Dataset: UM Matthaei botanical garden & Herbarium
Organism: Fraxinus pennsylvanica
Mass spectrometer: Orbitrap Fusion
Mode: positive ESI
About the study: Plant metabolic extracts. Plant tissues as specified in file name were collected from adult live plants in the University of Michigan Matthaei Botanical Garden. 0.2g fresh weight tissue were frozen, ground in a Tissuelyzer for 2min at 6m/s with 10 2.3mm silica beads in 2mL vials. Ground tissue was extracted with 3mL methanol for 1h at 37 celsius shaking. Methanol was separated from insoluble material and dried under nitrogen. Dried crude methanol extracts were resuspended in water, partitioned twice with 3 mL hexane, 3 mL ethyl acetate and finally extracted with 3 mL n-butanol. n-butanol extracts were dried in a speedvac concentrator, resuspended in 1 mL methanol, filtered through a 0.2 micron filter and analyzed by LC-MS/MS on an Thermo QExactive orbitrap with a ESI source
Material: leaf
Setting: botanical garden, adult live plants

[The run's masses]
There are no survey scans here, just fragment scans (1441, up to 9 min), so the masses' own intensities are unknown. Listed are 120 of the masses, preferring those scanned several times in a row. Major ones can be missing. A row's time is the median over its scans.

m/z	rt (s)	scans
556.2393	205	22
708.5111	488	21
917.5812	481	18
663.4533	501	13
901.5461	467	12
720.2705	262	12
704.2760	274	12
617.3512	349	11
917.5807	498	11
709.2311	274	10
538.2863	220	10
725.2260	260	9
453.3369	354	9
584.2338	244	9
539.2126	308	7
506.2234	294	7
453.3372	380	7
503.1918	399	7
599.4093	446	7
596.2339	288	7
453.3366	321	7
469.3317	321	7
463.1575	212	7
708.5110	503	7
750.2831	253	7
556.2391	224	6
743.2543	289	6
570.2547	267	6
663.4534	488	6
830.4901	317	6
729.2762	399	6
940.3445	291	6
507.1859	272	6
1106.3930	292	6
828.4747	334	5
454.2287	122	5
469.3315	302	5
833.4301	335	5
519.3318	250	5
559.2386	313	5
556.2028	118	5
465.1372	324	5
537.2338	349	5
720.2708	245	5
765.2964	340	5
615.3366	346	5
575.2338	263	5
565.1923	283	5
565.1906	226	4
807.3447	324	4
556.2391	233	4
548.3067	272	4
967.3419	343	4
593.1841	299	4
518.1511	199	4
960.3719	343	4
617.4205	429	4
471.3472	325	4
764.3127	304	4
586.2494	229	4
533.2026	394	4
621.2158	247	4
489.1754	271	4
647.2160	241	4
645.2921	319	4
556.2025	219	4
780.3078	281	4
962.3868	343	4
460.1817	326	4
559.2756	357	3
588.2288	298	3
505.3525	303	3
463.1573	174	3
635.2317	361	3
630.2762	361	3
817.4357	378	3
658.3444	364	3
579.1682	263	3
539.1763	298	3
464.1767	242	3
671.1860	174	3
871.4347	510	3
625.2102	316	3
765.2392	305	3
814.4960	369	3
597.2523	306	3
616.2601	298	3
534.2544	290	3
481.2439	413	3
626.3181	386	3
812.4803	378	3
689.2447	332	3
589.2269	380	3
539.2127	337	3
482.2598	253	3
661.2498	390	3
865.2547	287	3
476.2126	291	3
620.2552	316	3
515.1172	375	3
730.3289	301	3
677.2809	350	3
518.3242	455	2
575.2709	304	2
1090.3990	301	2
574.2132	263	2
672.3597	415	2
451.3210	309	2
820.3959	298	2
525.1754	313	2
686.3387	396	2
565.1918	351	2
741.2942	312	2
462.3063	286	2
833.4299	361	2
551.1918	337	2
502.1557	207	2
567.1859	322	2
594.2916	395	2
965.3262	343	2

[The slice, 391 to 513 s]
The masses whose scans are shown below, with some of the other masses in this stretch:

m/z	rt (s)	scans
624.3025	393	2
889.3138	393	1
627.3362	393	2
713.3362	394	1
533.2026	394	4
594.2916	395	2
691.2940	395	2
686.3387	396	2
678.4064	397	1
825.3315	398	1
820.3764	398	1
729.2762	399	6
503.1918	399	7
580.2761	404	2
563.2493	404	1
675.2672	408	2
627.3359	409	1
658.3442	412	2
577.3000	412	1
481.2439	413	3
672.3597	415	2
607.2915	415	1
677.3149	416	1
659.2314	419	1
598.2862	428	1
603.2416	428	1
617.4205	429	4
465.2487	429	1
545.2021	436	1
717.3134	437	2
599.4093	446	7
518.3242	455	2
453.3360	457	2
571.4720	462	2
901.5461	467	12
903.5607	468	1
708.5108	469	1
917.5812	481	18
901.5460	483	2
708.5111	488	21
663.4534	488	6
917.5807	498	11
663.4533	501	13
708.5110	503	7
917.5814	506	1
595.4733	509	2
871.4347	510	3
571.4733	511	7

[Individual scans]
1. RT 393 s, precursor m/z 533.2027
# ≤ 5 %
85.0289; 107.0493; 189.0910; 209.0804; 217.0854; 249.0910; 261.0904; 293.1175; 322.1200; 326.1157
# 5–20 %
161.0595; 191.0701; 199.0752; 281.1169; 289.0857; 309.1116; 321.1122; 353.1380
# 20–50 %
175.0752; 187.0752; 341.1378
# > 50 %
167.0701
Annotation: [M+H-H2O]+ of C27H34O12; a weak lead is COc1cc(C2Oc3c(OC)cc(C=CCO)cc3C2COC2OC(CO)C(O)C(O)C2O)cc(OC)c1O or something close to it. Likely class: 2-arylbenzofuran flavonoids.
Peak assignments:
  m/z 161.0595 C10H9O2+
  m/z 167.0701 C9H11O3+
  m/z 175.0752 C11H11O2+
  m/z 187.0752 C12H11O2+
  m/z 191.0701 C11H11O3+
  m/z 199.0752 C13H11O2+
  m/z 281.1169 C18H17O3+
  m/z 289.0857 C19H13O3+
  m/z 309.1116 C19H17O4+
  m/z 321.1122 C20H17O4+
  m/z 341.1378 C20H21O5+
  m/z 353.1380 C21H21O5+

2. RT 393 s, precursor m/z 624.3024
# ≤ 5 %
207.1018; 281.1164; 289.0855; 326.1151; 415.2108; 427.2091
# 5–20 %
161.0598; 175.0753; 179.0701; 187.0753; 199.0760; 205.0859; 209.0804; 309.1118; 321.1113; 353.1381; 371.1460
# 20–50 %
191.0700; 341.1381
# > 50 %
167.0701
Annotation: Likely formula C31H42O12 ([M+NH4]+, ion C31H46NO12+).
Ranked candidates for C31H42O12 [M+NH4]+:
  CCCCOCC=Cc1cc(OC)c2c(c1)C(COC1OC(CO)C(O)C(O)C1O)C(c1cc(OC)c(O)c(OC)c1)O2 (in silico) (12%)
  CCCCOCC=Cc1cc(OC)c2c(c1)C(CO)C(c1cc(OC)c(OC3OC(CO)C(O)C(O)C3O)c(OC)c1)O2 (in silico) (5%)
  other (83%)
Peak assignments:
  m/z 161.0598 C10H9O2+
  m/z 167.0701 C9H11O3+
  m/z 175.0753 C11H11O2+
  m/z 179.0701 C10H11O3+
  m/z 187.0753 C12H11O2+
  m/z 191.0700 C11H11O3+
  m/z 199.0760 C13H11O2+
  m/z 205.0859 C12H13O3+
  m/z 209.0804 C11H13O4+
  m/z 281.1164 C18H17O3+
  m/z 309.1118 C19H17O4+
  m/z 321.1113 C20H17O4+
  m/z 341.1381 C20H21O5+

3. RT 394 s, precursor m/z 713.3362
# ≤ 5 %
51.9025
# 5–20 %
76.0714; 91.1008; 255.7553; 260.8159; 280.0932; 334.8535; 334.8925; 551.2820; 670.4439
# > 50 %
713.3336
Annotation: Ion formula probably C33H54NaO15+. This ion alone may not settle the call.

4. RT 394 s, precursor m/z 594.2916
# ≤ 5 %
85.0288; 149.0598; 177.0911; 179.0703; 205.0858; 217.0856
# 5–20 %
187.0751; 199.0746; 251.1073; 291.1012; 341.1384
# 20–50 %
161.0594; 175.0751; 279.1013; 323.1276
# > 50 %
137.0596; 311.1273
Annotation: Likely formula C30H40O11 ([M+NH4]+, ion C30H44NO11+). Likely class: 2-arylbenzofuran flavonoids.
Ranked candidates for C30H40O11 [M+NH4]+:
  CCCCOCC=Cc1cc(OC)c2c(c1)C(CO)C(c1ccc(OC3OC(CO)C(O)C(O)C3O)c(OC)c1)O2 (in silico) (12%)
  other (88%)
Peak assignments:
  m/z 85.0288 C4H5O2+
  m/z 137.0596 C8H9O2+
  m/z 161.0594 C10H9O2+
  m/z 175.0751 C11H11O2+
  m/z 177.0911 C11H13O2+
  m/z 179.0703 C10H11O3+
  m/z 187.0751 C12H11O2+
  m/z 199.0746 C13H11O2+
  m/z 251.1073 C17H15O2+
  m/z 279.1013 C18H15O3+
  m/z 291.1012 C19H15O3+
  m/z 311.1273 C19H19O4+
  m/z 323.1276 C20H19O4+
  m/z 341.1384 C20H21O5+

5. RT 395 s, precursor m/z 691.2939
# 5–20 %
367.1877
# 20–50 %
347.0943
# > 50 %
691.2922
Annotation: The ion is C33H48NaO14+.
Peak assignments:
  m/z 347.0943 C12H20NaO10+
  m/z 367.1877 C21H28NaO4+
  m/z 691.2922 C33H48NaO14+ precursor

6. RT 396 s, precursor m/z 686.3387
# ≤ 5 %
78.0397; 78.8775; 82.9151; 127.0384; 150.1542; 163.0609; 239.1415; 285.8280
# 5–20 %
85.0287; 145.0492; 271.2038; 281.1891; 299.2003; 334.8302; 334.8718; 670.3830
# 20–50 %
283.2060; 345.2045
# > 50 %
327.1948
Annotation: Likely formula C33H48O14 ([M+NH4]+, ion C33H52NO14+).
Peak assignments:
  m/z 85.0287 C4H5O2+
  m/z 127.0384 C6H7O3+
  m/z 145.0492 C6H9O4+
  m/z 281.1891 C20H25O+
  m/z 283.2060 C20H27O+
  m/z 299.2003 C20H27O2+
  m/z 327.1948 C21H27O3+
  m/z 345.2045 C21H29O4+

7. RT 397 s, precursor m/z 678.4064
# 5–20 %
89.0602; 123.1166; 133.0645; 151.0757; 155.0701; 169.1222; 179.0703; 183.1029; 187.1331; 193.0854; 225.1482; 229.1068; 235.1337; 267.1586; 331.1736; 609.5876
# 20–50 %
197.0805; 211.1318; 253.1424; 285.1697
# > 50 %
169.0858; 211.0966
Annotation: Candidate ion formulas, none certain: C33H60NO13+ 0.59. If right, neutral C33H56O13, [M+NH4]+. Assuming C33H60NO13+: assigned product ions: 331.1736 C16H27O7+, 285.1697 C15H25O5+, 267.1586 C15H23O4+, 253.1424 C14H21O4+, 235.1337 C14H19O3+, 229.1068 C11H17O5+, 225.1482 C13H21O3+, 211.1318 C12H19O3+, 211.0966 C11H15O4+, 197.0805 C10H13O4+, 193.0854 C11H13O3+, 187.1331 C10H19O3+, 179.0703 C10H11O3+, 169.1222 C10H17O2+, 169.0858 C9H13O3+, 155.0701 C8H11O3+, 151.0757 C9H11O2+, 133.0645 C9H9O+, 123.1166 C9H15+, 89.0602 C4H9O2+. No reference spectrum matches.

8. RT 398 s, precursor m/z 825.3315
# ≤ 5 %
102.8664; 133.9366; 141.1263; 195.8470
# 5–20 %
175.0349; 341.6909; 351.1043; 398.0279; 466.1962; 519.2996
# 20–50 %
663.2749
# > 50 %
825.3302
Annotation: Ion formula probably C38H58NaO16S+. This ion alone may not settle the call.
Peak assignments:
  m/z 141.1263 C9H17O+
  m/z 466.1962 C25H31NaO7+•
  m/z 825.3302 C38H58NaO16S+ precursor

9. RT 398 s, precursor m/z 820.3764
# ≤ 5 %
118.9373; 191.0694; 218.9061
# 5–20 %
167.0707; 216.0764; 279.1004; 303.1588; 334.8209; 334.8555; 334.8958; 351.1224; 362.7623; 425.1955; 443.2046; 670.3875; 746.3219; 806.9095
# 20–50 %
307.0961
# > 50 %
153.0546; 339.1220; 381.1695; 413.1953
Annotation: Ion formula probably C41H58NO16+.
Peak assignments:
  m/z 153.0546 C8H9O3+
  m/z 167.0707 C9H11O3+
  m/z 191.0694 C11H11O3+
  m/z 279.1004 C18H15O3+
  m/z 303.1588 C18H23O4+
  m/z 307.0961 C19H15O4+
  m/z 339.1220 C20H19O5+
  m/z 351.1224 C21H19O5+
  m/z 381.1695 C23H25O5+
  m/z 413.1953 C24H29O6+
  m/z 425.1955 C25H29O6+
  m/z 443.2046 C25H31O7+

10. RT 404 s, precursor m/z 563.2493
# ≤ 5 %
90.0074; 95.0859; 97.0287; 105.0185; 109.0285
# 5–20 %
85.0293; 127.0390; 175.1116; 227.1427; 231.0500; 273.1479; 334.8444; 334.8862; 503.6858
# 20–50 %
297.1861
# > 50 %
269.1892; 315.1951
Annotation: The ion is C29H39O11+.
Peak assignments:
  m/z 85.0293 C4H5O2+
  m/z 95.0859 C7H11+
  m/z 97.0287 C5H5O2+
  m/z 105.0185 C3H5O4+
  m/z 109.0285 C6H5O2+
  m/z 127.0390 C6H7O3+
  m/z 175.1116 C12H15O+
  m/z 227.1427 C16H19O+
  m/z 231.0500 C9H11O7+
  m/z 269.1892 C19H25O+
  m/z 273.1479 C17H21O3+
  m/z 297.1861 C20H25O2+
  m/z 315.1951 C20H27O3+

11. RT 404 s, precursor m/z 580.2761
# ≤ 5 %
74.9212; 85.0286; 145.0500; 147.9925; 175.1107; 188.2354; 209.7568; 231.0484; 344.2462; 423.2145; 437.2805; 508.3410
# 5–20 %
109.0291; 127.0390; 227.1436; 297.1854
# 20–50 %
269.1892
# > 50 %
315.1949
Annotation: The ion is C29H42NO11+.
Peak assignments:
  m/z 85.0286 C4H5O2+
  m/z 109.0291 C6H5O2+
  m/z 127.0390 C6H7O3+
  m/z 227.1436 C16H19O+
  m/z 269.1892 C19H25O+
  m/z 297.1854 C20H25O2+
  m/z 315.1949 C20H27O3+
  m/z 423.2145 C26H31O5+

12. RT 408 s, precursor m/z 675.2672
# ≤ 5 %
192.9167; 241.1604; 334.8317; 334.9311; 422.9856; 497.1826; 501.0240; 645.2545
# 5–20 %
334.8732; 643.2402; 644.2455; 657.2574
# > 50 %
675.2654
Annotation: Neutral losses: H2O to 657.2574, CH2O to 645.2545, CH4O to 643.2402. No confident formula. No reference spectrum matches.

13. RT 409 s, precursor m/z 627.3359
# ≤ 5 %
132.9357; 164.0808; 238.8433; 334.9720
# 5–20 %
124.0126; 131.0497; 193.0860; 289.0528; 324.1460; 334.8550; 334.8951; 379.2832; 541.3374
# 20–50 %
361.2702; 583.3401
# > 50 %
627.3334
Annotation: Likely formula C30H52O12 ([M+Na]+, ion C30H52NaO12+).
Peak assignments:
  m/z 131.0497 C9H7O+
  m/z 193.0860 C11H13O3+
  m/z 289.0528 C9H14NaO9+
  m/z 361.2702 C21H38NaO3+
  m/z 541.3374 C29H49O9+
  m/z 627.3334 C30H52NaO12+ precursor

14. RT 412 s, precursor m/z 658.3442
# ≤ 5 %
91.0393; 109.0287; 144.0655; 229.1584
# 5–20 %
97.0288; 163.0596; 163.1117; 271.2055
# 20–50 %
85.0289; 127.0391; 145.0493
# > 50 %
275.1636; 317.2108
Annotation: Likely formula C32H48O13 ([M+NH4]+, ion C32H52NO13+).
Peak assignments:
  m/z 85.0289 C4H5O2+
  m/z 97.0288 C5H5O2+
  m/z 127.0391 C6H7O3+
  m/z 145.0493 C6H9O4+
  m/z 163.0596 C6H11O5+
  m/z 163.1117 C11H15O+
  m/z 271.2055 C19H27O+
  m/z 275.1636 C17H23O3+
  m/z 317.2108 C20H29O3+

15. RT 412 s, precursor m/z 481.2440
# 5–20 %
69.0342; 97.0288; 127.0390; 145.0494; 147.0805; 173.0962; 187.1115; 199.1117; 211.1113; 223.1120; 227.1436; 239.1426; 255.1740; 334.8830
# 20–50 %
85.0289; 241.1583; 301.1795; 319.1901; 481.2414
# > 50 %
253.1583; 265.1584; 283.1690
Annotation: The ion is C25H37O9+.
Peak assignments:
  m/z 69.0342 C4H5O+
  m/z 85.0289 C4H5O2+
  m/z 97.0288 C5H5O2+
  m/z 127.0390 C6H7O3+
  m/z 145.0494 C6H9O4+
  m/z 147.0805 C10H11O+
  m/z 173.0962 C12H13O+
  m/z 187.1115 C13H15O+
  m/z 199.1117 C14H15O+
  m/z 211.1113 C15H15O+
  m/z 223.1120 C16H15O+
  m/z 227.1436 C16H19O+
  m/z 239.1426 C17H19O+
  m/z 241.1583 C17H21O+
  m/z 253.1583 C18H21O+
  m/z 255.1740 C18H23O+
  m/z 283.1690 C19H23O2+
  m/z 301.1795 C19H25O3+
  m/z 319.1901 C19H27O4+
  m/z 481.2414 C25H37O9+ precursor

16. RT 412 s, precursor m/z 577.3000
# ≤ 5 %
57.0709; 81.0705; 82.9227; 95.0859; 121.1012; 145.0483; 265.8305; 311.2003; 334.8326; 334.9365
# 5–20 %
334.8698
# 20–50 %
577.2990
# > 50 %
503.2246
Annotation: Ion formula probably C29H46NaO10+. This ion alone may not settle the call.
Peak assignments:
  m/z 503.2246 C25H36NaO9+
  m/z 577.2990 C29H46NaO10+ precursor

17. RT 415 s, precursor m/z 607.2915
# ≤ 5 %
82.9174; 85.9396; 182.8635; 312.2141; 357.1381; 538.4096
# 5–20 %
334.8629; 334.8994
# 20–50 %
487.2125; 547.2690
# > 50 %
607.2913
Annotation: Ion formula probably C36H39N4O5+.
Ranked candidates for C36H38N4O5 [M+H]+:
  C=Cc1c(C)c2cc3nc(c4c5[nH]c(cc6nc(cc1[nH]2)C(C)=C6CC)c(C)c5=C(O)C4C(=O)OC)C(CCC(=O)OC)C=3C (21%)
  C=CC1=C(C)c2cc3[nH]c(cc4c(CCC(=O)O)c(C)c(cc5nc(cc1n2)C(C)=C5C=C)n4CCO)c(CCC(=O)O)c3C (3%)
  other (76%)
Peak assignments:
  m/z 357.1381 C26H17N2+
  m/z 487.2125 C31H27N4O2+
  m/z 547.2690 C34H35N4O3+
  m/z 607.2913 C36H39N4O5+ precursor

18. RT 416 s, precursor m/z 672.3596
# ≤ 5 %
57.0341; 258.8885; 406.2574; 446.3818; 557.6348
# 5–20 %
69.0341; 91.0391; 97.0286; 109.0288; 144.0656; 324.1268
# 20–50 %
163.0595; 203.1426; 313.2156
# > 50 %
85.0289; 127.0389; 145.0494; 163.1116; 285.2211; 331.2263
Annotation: Likely formula C33H50O13 ([M+NH4]+, ion C33H54NO13+).
Peak assignments:
  m/z 57.0341 C3H5O+
  m/z 69.0341 C4H5O+
  m/z 85.0289 C4H5O2+
  m/z 91.0391 C3H7O3+
  m/z 97.0286 C5H5O2+
  m/z 109.0288 C6H5O2+
  m/z 127.0389 C6H7O3+
  m/z 145.0494 C6H9O4+
  m/z 163.0595 C6H11O5+
  m/z 163.1116 C11H15O+
  m/z 203.1426 C14H19O+
  m/z 285.2211 C20H29O+
  m/z 313.2156 C21H29O2+
  m/z 331.2263 C21H31O3+
  m/z 406.2574 C23H36NO5+

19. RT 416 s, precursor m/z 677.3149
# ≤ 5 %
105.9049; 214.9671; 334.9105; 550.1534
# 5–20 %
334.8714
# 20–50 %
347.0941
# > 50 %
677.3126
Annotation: Elutes with scan 18, and together they fit one molecule, C33H50O13, as [M+NH4]+ there and [M+Na]+ here. That would make the ion C33H50NaO13+.
Peak assignments:
  m/z 347.0941 C12H20NaO10+
  m/z 677.3126 C33H50NaO13+ precursor

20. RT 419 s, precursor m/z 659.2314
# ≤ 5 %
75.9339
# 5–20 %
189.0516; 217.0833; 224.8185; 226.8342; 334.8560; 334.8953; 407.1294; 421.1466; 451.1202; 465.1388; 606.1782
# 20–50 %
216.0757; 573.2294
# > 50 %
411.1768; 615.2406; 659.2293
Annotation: Likely formula C31H40O14 ([M+Na]+, ion C31H40NaO14+). Likely class: Benzene and substituted derivatives.
Peak assignments:
  m/z 189.0516 C9H10NaO3+
  m/z 216.0757 C11H13NaO3+•
  m/z 217.0833 C11H14NaO3+
  m/z 407.1294 C18H24NaO9+
  m/z 411.1768 C22H28NaO6+
  m/z 421.1466 C19H26NaO9+
  m/z 451.1202 C19H24NaO11+
  m/z 465.1388 C22H25O11+
  m/z 573.2294 C28H38NaO11+
  m/z 615.2406 C30H40NaO12+
  m/z 659.2293 C31H40NaO14+ precursor

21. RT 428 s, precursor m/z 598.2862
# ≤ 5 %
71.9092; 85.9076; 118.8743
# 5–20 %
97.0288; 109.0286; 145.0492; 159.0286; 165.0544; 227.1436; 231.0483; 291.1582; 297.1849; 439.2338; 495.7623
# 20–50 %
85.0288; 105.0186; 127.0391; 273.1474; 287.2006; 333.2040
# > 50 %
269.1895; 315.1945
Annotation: Likely formula C29H40O12 ([M+NH4]+, ion C29H44NO12+). Likely class: Prenol lipids.
Peak assignments:
  m/z 85.0288 C4H5O2+
  m/z 97.0288 C5H5O2+
  m/z 105.0186 C3H5O4+
  m/z 109.0286 C6H5O2+
  m/z 127.0391 C6H7O3+
  m/z 145.0492 C6H9O4+
  m/z 159.0286 C6H7O5+
  m/z 165.0544 C9H9O3+
  m/z 227.1436 C16H19O+
  m/z 269.1895 C19H25O+
  m/z 273.1474 C17H21O3+
  m/z 287.2006 C19H27O2+
  m/z 291.1582 C17H23O4+
  m/z 297.1849 C20H25O2+
  m/z 315.1945 C20H27O3+
  m/z 439.2338 C23H35O8+

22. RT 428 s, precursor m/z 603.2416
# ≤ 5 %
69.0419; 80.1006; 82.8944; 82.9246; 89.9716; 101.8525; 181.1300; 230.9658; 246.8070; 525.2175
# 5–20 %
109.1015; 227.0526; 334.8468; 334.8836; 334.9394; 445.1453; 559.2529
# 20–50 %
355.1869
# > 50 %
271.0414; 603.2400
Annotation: Comes out with scan 21, and the two masses fit one molecule, C29H40O12, as [M+NH4]+ there and [M+Na]+ here. So this ion is probably C29H40NaO12+.
Peak assignments:
  m/z 109.1015 C8H13+
  m/z 227.0526 C8H12NaO6+
  m/z 271.0414 C9H12NaO8+
  m/z 355.1869 C20H28NaO4+
  m/z 445.1453 C21H26NaO9+
  m/z 559.2529 C28H40NaO10+
  m/z 603.2400 C29H40NaO12+ precursor

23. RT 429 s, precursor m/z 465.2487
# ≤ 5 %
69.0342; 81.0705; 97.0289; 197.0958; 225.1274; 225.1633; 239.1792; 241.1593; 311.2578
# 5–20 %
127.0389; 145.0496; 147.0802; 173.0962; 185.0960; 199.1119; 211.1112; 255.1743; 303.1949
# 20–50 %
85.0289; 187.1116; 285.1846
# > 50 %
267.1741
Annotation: Likely formula C25H36O8 ([M+H]+, ion C25H37O8+).
Peak assignments:
  m/z 85.0289 C4H5O2+
  m/z 127.0389 C6H7O3+
  m/z 145.0496 C6H9O4+
  m/z 147.0802 C10H11O+
  m/z 173.0962 C12H13O+
  m/z 185.0960 C13H13O+
  m/z 187.1116 C13H15O+
  m/z 197.0958 C14H13O+
  m/z 199.1119 C14H15O+
  m/z 211.1112 C15H15O+
  m/z 225.1274 C16H17O+
  m/z 255.1743 C18H23O+
  m/z 267.1741 C19H23O+
  m/z 285.1846 C19H25O2+
  m/z 303.1949 C19H27O3+

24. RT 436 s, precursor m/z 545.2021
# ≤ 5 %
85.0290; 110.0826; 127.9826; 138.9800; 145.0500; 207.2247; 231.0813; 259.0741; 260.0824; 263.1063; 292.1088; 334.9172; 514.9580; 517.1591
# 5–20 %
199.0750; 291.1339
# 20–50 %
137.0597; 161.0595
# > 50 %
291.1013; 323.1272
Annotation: The ion is C28H33O11+. Likely class: 2-arylbenzofuran flavonoids.
Peak assignments:
  m/z 85.0290 C4H5O2+
  m/z 137.0597 C8H9O2+
  m/z 161.0595 C10H9O2+
  m/z 199.0750 C13H11O2+
  m/z 259.0741 C18H11O2+
  m/z 263.1063 C18H15O2+
  m/z 291.1013 C19H15O3+
  m/z 323.1272 C20H19O4+

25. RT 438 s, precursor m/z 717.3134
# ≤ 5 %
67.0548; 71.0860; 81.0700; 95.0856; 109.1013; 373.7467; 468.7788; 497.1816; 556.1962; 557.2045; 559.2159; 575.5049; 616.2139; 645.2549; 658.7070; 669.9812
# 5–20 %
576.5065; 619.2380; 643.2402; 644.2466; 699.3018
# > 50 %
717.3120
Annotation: Neutral losses: H2O to 699.3018. Low-mass fragments fit 109.1013 C8H13+, 95.0856 C7H11+, 81.0700 C6H9+, 71.0860 C5H11+, 67.0548 C5H7+. No confident formula. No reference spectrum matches.

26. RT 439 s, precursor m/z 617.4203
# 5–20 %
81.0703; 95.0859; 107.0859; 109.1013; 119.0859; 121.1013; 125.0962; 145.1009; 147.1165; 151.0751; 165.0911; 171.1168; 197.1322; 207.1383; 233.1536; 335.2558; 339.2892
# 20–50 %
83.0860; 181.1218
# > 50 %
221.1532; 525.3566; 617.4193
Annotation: Likely formula C40H56O5 ([M+H]+, ion C40H57O5+). Likely class: Prenol lipids.
Peak assignments:
  m/z 81.0703 C6H9+
  m/z 83.0860 C6H11+
  m/z 95.0859 C7H11+
  m/z 107.0859 C8H11+
  m/z 109.1013 C8H13+
  m/z 119.0859 C9H11+
  m/z 121.1013 C9H13+
  m/z 125.0962 C8H13O+
  m/z 145.1009 C11H13+
  m/z 147.1165 C11H15+
  m/z 151.0751 C9H11O2+
  m/z 165.0911 C10H13O2+
  m/z 171.1168 C13H15+
  m/z 181.1218 C11H17O2+
  m/z 197.1322 C15H17+
  m/z 207.1383 C13H19O2+
  m/z 221.1532 C14H21O2+
  m/z 233.1536 C15H21O2+
  m/z 339.2892 C21H39O3+
  m/z 525.3566 C33H49O5+
  m/z 617.4193 C40H57O5+ precursor

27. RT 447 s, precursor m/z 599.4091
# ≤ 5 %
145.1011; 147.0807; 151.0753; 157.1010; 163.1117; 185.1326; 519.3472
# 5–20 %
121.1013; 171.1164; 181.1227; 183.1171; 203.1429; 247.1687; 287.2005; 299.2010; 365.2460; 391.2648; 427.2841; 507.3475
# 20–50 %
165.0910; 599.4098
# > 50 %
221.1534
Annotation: Ion formula probably C40H55O4+. Likely class: Prenol lipids.
Peak assignments:
  m/z 121.1013 C9H13+
  m/z 147.0807 C10H11O+
  m/z 151.0753 C9H11O2+
  m/z 163.1117 C11H15O+
  m/z 165.0910 C10H13O2+
  m/z 171.1164 C13H15+
  m/z 181.1227 C11H17O2+
  m/z 183.1171 C14H15+
  m/z 185.1326 C14H17+
  m/z 203.1429 C14H19O+
  m/z 221.1534 C14H21O2+
  m/z 247.1687 C16H23O2+
  m/z 287.2005 C19H27O2+
  m/z 299.2010 C20H27O2+
  m/z 365.2460 C25H33O2+
  m/z 427.2841 C27H39O4+
  m/z 507.3475 C33H47O4+
  m/z 519.3472 C34H47O4+
  m/z 599.4098 C40H55O4+ precursor

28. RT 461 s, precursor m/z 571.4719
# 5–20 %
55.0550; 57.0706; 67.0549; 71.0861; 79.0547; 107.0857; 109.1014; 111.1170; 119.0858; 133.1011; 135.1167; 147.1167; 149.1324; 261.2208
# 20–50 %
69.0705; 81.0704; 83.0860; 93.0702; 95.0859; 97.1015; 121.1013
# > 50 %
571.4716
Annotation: Ion formula probably C37H63O4+.
Peak assignments:
  m/z 55.0550 C4H7+
  m/z 57.0706 C4H9+
  m/z 67.0549 C5H7+
  m/z 69.0705 C5H9+
  m/z 71.0861 C5H11+
  m/z 79.0547 C6H7+
  m/z 81.0704 C6H9+
  m/z 83.0860 C6H11+
  m/z 93.0702 C7H9+
  m/z 95.0859 C7H11+
  m/z 97.1015 C7H13+
  m/z 107.0857 C8H11+
  m/z 109.1014 C8H13+
  m/z 111.1170 C8H15+
  m/z 119.0858 C9H11+
  m/z 121.1013 C9H13+
  m/z 133.1011 C10H13+
  m/z 135.1167 C10H15+
  m/z 147.1167 C11H15+
  m/z 149.1324 C11H17+
  m/z 261.2208 C18H29O+
  m/z 571.4716 C37H63O4+ precursor

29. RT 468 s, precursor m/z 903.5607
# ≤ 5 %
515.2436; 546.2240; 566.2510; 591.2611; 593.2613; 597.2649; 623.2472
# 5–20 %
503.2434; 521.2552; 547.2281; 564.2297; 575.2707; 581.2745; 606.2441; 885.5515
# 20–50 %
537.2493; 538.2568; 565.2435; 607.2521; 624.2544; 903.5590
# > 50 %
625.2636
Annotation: [M+H]+ of C55H74N4O7; a weak lead is C=Cc1c(C)c2cc3nc(c4c5nc(cc6[nH]c(cc1[nH]2)c(C)c6CC)C(C)=C5C(=O)OC4(O)C(=O)OC)C(CCC(=O)OCC=C(C)CCCC(C)CCCC(C)CCCC(C)C)C3C or something close to it. Likely class: Tetrapyrroles and derivatives.
Peak assignments:
  m/z 537.2493 C32H33N4O4+
  m/z 565.2435 C33H33N4O5+
  m/z 581.2745 C34H37N4O5+
  m/z 593.2613 C36H37N2O6+
  m/z 606.2441 C35H34N4O6+•
  m/z 607.2521 C35H35N4O6+
  m/z 624.2544 C35H36N4O7+•
  m/z 625.2636 C35H37N4O7+
  m/z 885.5515 C55H73N4O6+
  m/z 903.5590 C55H75N4O7+ precursor

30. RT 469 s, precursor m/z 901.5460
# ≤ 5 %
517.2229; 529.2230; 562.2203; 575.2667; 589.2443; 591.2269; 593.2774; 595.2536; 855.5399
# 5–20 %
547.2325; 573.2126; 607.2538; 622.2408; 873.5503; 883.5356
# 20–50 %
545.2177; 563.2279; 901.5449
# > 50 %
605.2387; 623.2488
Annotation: Ion formula probably C55H73N4O7+.
Ranked candidates for C55H72N4O7 [M+H]+:
  C=CC1=C(C)C2=NC1=CC1=NC(=C(CC)C1=CO)C=c1[nH]c3c(c1C)C(=O)C(O)(C(=O)OC)C=3C1=NC(=C2)C(C)C1CCC(=O)OCC=C(C)CCCC(C)CCCC(C)CCCC(C)C (50%)
  other (50%)
Peak assignments:
  m/z 545.2177 C33H29N4O4+
  m/z 547.2325 C33H31N4O4+
  m/z 563.2279 C33H31N4O5+
  m/z 573.2126 C34H29N4O5+
  m/z 589.2443 C35H33N4O5+
  m/z 605.2387 C35H33N4O6+
  m/z 607.2538 C35H35N4O6+
  m/z 622.2408 C35H34N4O7+•
  m/z 623.2488 C35H35N4O7+
  m/z 873.5503 C54H73N4O6+
  m/z 883.5356 C55H71N4O6+
  m/z 901.5449 C55H73N4O7+ precursor

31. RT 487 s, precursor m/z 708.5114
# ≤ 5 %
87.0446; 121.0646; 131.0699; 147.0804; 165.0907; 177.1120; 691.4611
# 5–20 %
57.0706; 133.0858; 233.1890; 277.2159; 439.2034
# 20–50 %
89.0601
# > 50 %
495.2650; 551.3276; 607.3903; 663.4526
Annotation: Neutral losses: C2H7N to 663.4526. Low-mass fragments fit 133.0858 C6H13O3+, 89.0601 C4H9O2+. Possible markers: 133.0858 (polyethylene glycol unit), 89.0601 (polyethylene glycol unit). No confident formula. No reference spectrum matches.

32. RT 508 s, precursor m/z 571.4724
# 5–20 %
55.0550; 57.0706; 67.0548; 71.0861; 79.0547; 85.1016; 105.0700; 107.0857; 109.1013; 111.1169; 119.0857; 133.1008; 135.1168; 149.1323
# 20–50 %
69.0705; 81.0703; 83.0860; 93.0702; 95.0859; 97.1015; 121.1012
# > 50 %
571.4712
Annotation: Ion formula probably C37H63O4+.
Peak assignments:
  m/z 55.0550 C4H7+
  m/z 57.0706 C4H9+
  m/z 67.0548 C5H7+
  m/z 69.0705 C5H9+
  m/z 71.0861 C5H11+
  m/z 79.0547 C6H7+
  m/z 81.0703 C6H9+
  m/z 83.0860 C6H11+
  m/z 85.1016 C6H13+
  m/z 93.0702 C7H9+
  m/z 95.0859 C7H11+
  m/z 97.1015 C7H13+
  m/z 105.0700 C8H9+
  m/z 107.0857 C8H11+
  m/z 109.1013 C8H13+
  m/z 111.1169 C8H15+
  m/z 119.0857 C9H11+
  m/z 121.1012 C9H13+
  m/z 133.1008 C10H13+
  m/z 135.1168 C10H15+
  m/z 149.1323 C11H17+
  m/z 571.4712 C37H63O4+ precursor

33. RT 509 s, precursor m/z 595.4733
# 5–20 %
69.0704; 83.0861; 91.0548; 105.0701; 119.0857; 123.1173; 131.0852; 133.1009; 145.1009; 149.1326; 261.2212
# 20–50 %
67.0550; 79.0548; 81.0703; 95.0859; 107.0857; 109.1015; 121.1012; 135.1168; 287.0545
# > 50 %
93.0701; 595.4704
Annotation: Ion formula probably C39H63O4+.
Peak assignments:
  m/z 67.0550 C5H7+
  m/z 69.0704 C5H9+
  m/z 79.0548 C6H7+
  m/z 81.0703 C6H9+
  m/z 83.0861 C6H11+
  m/z 91.0548 C7H7+
  m/z 93.0701 C7H9+
  m/z 95.0859 C7H11+
  m/z 105.0701 C8H9+
  m/z 107.0857 C8H11+
  m/z 109.1015 C8H13+
  m/z 119.0857 C9H11+
  m/z 121.1012 C9H13+
  m/z 123.1173 C9H15+
  m/z 131.0852 C10H11+
  m/z 133.1009 C10H13+
  m/z 135.1168 C10H15+
  m/z 145.1009 C11H13+
  m/z 149.1326 C11H17+
  m/z 261.2212 C18H29O+
  m/z 595.4704 C39H63O4+ precursor

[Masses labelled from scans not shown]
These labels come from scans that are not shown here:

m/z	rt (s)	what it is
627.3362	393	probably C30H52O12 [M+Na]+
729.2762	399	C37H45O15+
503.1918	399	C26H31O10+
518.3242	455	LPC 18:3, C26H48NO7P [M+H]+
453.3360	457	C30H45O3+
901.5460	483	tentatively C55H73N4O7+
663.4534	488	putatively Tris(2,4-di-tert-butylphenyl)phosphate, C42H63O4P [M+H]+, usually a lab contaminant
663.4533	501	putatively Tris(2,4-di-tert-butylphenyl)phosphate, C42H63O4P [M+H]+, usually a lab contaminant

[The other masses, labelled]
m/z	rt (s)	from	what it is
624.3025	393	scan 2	probably C31H42O12 [M+NH4]+
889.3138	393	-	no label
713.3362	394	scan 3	tentatively C33H54NaO15+
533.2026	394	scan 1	tentatively COc1cc(C2Oc3c(OC)cc(C=CCO)cc3C2COC2OC(CO)C(O)C(O)C2O)cc(OC)c1O or an isomer, C27H34O12 [M+H-H2O]+
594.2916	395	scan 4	probably C30H40O11 [M+NH4]+
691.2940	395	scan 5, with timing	probably [M+Na]+ of the molecule that gives 686.3387 (C33H48O14)
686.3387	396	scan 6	probably C33H48O14 [M+NH4]+
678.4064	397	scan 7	no label
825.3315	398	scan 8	tentatively C38H58NaO16S+
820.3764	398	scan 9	tentatively C41H58NO16+
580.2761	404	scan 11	C29H42NO11+
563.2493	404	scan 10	C29H39O11+
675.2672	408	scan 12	no label
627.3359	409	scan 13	probably C30H52O12 [M+Na]+
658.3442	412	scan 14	probably C32H48O13 [M+NH4]+
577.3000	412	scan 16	tentatively C29H46NaO10+
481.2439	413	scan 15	C25H37O9+
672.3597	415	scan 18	probably C33H50O13 [M+NH4]+
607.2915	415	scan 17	tentatively C36H39N4O5+
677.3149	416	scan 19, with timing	probably [M+Na]+ of the molecule that gives 672.3597 (C33H50O13)
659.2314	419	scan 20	probably C31H40O14 [M+Na]+
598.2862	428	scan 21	probably C29H40O12 [M+NH4]+
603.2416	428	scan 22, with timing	probably [M+Na]+ of the molecule that gives 598.2862 (C29H40O12)
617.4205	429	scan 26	probably C40H56O5 [M+H]+
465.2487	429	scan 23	probably C25H36O8 [M+H]+
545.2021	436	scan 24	C28H33O11+
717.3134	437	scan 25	no label
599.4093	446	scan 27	tentatively C40H55O4+
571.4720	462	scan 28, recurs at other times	tentatively C37H63O4+ (perhaps background, or a peak's tail)
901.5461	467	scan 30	tentatively C55H73N4O7+
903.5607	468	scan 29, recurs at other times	tentatively C=Cc1c(C)c2cc3nc(c4c5nc(cc6[nH]c(cc1[nH]2)c(C)c6CC)C(C)=C5C(=O)OC4(O)C(=O)OC)C(CCC(=O)OCC=C(C)CCCC(C)CCCC(C)CCCC(C)C)C3C or an isomer, C55H74N4O7 [M+H]+ (perhaps background, or a peak's tail)
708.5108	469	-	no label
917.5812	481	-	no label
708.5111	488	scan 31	no label
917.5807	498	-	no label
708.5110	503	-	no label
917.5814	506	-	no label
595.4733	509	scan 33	tentatively C39H63O4+
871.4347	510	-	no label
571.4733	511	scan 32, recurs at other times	tentatively C37H63O4+ (perhaps background, or a peak's tail)

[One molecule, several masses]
- At 396 s, 2 masses probably come from one molecule, C33H48O14: 686.3387 [M+NH4]+ and 691.2940 [M+Na]+.
- At 415 s, 2 masses probably come from one molecule, C33H50O13: 672.3597 [M+NH4]+ and 677.3149 [M+Na]+.
- At 428 s, 2 masses probably come from one molecule, C29H40O12: 598.2862 [M+NH4]+ and 603.2416 [M+Na]+.